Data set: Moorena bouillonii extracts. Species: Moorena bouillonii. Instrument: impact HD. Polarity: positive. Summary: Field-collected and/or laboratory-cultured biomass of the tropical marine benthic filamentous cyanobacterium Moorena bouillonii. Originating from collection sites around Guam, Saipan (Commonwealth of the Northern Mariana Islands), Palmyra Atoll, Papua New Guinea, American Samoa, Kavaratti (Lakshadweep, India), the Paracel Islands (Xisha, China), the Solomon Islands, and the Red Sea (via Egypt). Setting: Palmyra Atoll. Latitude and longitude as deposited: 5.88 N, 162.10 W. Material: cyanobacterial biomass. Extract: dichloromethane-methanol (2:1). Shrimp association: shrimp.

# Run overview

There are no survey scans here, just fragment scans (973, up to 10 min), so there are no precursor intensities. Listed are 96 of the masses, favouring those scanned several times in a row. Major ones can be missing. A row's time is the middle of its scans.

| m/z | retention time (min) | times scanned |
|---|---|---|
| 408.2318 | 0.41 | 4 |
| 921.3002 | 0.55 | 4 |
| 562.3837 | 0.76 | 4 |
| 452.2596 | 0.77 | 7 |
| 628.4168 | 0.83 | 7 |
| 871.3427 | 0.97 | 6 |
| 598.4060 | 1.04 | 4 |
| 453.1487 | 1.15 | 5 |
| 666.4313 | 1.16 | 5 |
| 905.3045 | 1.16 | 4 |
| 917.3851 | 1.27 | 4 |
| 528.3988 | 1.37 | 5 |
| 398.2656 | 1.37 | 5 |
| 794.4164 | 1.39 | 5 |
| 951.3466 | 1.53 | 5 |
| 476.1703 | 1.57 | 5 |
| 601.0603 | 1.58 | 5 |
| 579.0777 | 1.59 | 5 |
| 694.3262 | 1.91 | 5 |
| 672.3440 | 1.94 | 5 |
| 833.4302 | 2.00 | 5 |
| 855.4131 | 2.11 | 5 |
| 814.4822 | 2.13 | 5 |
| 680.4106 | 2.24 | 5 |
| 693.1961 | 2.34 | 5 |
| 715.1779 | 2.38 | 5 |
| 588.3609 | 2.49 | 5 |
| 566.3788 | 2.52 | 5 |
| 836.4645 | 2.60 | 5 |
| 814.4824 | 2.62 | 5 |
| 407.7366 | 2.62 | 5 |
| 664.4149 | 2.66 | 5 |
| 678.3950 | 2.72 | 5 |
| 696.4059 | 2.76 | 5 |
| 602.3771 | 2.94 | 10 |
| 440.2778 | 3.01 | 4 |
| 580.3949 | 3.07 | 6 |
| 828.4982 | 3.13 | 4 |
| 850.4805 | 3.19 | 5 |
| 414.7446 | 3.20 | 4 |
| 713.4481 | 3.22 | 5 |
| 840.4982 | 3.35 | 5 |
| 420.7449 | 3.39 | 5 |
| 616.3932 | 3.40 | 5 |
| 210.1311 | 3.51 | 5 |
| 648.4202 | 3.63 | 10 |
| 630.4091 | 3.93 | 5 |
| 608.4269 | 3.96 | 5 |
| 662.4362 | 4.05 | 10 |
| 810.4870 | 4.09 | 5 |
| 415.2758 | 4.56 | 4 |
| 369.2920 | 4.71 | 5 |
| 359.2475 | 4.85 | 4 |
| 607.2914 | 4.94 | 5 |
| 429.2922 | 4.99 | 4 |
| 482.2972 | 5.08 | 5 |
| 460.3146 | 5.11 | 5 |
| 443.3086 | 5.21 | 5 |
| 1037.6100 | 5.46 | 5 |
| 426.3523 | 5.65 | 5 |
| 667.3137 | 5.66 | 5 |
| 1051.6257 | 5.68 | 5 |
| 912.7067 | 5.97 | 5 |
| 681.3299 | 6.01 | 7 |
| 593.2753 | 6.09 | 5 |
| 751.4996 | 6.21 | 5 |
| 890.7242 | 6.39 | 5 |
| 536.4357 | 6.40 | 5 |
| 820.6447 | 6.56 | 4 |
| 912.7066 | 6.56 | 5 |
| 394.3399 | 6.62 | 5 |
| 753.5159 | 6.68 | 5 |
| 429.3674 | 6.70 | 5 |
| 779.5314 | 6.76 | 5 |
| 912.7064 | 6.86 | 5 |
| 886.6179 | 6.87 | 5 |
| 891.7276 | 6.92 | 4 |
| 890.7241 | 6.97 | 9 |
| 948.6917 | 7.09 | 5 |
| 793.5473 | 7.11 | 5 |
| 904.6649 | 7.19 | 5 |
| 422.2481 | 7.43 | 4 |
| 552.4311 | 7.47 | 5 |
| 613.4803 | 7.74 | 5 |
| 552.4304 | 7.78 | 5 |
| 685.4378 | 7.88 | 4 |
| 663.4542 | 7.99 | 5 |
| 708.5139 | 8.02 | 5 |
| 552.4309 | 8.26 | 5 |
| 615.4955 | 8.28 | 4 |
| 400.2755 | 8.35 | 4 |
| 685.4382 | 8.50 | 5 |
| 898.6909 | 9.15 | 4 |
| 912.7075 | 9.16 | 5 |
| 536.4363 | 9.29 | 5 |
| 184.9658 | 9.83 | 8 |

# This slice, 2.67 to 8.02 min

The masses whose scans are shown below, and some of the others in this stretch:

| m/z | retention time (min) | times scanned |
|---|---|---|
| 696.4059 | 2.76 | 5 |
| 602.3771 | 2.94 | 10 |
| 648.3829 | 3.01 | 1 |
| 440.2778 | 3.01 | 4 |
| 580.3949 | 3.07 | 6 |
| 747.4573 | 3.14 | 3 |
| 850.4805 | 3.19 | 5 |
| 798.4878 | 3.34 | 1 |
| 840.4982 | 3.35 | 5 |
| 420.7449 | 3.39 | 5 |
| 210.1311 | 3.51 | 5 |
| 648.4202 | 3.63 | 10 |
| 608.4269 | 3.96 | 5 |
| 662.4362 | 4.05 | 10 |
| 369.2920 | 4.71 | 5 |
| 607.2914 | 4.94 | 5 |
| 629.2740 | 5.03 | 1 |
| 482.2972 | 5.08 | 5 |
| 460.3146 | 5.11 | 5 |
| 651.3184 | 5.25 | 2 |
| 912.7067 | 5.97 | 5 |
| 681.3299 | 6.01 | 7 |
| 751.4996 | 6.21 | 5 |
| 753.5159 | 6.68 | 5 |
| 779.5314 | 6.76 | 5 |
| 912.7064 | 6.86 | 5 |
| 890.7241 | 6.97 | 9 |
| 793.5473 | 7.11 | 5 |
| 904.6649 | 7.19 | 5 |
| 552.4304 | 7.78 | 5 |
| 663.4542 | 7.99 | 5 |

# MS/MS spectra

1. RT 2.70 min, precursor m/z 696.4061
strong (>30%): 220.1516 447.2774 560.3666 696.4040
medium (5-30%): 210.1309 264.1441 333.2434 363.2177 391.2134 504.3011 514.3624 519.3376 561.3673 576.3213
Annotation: Ion C37H52F2N7O4+; neutral C37H51F2N7O4, RDBE 15; structure open.
Peak formulas, by exact mass:
  264.1441: C15H18F2N2+•
  696.4040: precursor

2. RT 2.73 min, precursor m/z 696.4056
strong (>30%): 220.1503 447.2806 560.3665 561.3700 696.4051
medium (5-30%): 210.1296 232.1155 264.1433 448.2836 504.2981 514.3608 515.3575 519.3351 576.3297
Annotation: Formula C37H51F2N7O4 ([M+H]+), rings plus double bonds: 15. No structure assigned.
Peak formulas, by exact mass:
  264.1433: C15H18F2N2+•
  696.4051: precursor

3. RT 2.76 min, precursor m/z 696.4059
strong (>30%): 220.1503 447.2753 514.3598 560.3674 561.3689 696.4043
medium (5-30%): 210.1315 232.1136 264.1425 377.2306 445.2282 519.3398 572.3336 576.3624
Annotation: Best formula C37H51F2N7O4 as [M+H]+; not identified further.
Peak formulas, by exact mass:
  264.1425: C7H18N7O4+
  696.4043: precursor

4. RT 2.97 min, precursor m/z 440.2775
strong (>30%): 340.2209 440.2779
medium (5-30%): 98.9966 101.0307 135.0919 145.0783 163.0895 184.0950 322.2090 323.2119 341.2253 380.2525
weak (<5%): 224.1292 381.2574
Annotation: By mass alone: 135.0919 C8H11N2+.

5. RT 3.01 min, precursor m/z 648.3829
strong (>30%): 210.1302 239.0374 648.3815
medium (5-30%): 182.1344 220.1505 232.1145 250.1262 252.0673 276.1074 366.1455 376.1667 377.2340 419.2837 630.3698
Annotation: Mass differences fit H2O to 630.3698.

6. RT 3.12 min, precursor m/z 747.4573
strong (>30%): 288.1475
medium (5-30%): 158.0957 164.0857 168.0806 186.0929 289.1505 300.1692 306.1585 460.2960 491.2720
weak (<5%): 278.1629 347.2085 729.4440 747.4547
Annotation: Formula C41H59FN8O2S ([M+H]+), rings plus double bonds: 16. No structure assigned.
Peak formulas, by exact mass:
  158.0957: C11H12N+
  164.0857: C5H14N3OS+
  288.1475: C9H20N8OS+•
  300.1692: C15H20N6O+•
  460.2960: C29H38N3O2+
  729.4440: C41H58FN8OS+ (loss of H2O)
  747.4547: precursor

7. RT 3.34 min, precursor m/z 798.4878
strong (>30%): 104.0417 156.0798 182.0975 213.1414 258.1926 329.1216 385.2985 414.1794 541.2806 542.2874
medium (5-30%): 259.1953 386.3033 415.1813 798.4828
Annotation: Unassigned.

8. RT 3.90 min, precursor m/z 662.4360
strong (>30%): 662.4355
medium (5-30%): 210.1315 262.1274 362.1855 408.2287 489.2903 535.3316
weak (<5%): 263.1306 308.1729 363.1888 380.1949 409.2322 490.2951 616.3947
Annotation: Mass differences fit C2H6O to 616.3947.

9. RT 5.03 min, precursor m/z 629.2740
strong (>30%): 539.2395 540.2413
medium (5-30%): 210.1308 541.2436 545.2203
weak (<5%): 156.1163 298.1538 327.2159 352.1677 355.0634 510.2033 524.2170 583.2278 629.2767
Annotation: Likely formula C36H38N4O5 ([M+Na]+, ion C36H38N4NaO5+). Confidence 0.73.

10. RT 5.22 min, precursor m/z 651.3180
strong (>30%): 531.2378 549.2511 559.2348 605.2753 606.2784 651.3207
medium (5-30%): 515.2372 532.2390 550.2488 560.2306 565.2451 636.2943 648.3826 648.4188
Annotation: Likely formula C38H42N4O6 ([M+H]+, ion C38H43N4O6+). Confidence 0.93. Likely class: Tetrapyrroles and derivatives.
Peak formulas, by exact mass:
  515.2372: C37H29N3+•
  531.2378: C33H31N4O3+
  550.2488: C37H32N3O2+
  559.2348: C36H33NO5+•
  560.2306: C35H32N2O5+•
  565.2451: C33H33N4O5+ (loss of C5H10O)
  605.2753: C36H37N4O5+ (loss of C2H6O)
  636.2943: C37H40N4O6+•
  651.3207: precursor

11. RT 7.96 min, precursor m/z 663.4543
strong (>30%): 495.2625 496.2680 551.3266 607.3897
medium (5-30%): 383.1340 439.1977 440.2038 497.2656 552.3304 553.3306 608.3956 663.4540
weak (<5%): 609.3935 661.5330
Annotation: [M+H]+ of Tris(2,4-di-tert-butylphenyl)phosphate (C42H63O4P); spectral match. CC(C)(C)c1cc(C(C)(C)C)ccc1OP(=O)(Oc1ccc(C(C)(C)C)cc1C(C)(C)C)Oc1ccc(C(C)(C)C)cc1C(C)(C)C. Class: Organic acids and derivatives > Organic phosphoric acids and derivatives.
Peak formulas, by exact mass:
  551.3266: C34H48O4P+
  607.3897: C38H56O4P+ (loss of C4H8)
  663.4540: precursor

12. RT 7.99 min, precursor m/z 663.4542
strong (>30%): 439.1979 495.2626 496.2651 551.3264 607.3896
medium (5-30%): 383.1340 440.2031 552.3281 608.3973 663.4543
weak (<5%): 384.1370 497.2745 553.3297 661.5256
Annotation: Putatively Tris(2,4-di-tert-butylphenyl)phosphate (C42H63O4P, [M+H]+): CC(C)(C)c1ccc(OP(=O)(Oc2ccc(C(C)(C)C)cc2C(C)(C)C)Oc2ccc(C(C)(C)C)cc2C(C)(C)C)c(C(C)(C)C)c1. (Organic acids and derivatives / Organic phosphoric acids and derivatives).
Peak formulas, by exact mass:
  551.3264: C34H48O4P+
  607.3896: C38H56O4P+ (loss of C4H8)
  608.3973: C38H57O4P+•
  663.4543: precursor

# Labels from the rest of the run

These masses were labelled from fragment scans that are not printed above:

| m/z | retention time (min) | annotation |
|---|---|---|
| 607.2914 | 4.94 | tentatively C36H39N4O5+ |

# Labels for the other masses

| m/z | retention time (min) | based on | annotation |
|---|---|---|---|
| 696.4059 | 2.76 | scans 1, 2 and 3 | probably C37H51F2N7O4 [M+H]+ |
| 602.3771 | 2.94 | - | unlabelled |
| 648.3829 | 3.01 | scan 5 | unlabelled |
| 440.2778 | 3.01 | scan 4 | unlabelled |
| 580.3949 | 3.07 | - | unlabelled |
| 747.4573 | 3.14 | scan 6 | probably C41H59FN8O2S [M+H]+ |
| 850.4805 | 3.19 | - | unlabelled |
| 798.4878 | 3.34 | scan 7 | unlabelled |
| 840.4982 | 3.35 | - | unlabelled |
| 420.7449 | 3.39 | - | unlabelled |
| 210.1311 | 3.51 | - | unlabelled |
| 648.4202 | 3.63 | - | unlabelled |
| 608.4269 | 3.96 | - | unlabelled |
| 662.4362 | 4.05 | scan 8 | unlabelled |
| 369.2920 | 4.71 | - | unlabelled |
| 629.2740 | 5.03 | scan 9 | probably C36H38N4O5 [M+Na]+ |
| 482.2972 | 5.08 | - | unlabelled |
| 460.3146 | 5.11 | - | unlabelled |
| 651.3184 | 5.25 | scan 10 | probably C38H42N4O6 [M+H]+ |
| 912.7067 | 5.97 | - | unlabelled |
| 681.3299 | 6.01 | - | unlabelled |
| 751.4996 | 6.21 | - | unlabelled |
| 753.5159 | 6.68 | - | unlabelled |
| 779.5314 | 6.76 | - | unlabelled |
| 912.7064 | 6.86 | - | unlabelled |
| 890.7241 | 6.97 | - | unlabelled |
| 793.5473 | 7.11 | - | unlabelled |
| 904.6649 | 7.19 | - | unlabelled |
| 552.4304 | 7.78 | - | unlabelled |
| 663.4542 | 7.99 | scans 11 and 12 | putatively Tris(2,4-di-tert-butylphenyl)phosphate, C42H63O4P [M+H]+, usually a lab contaminant |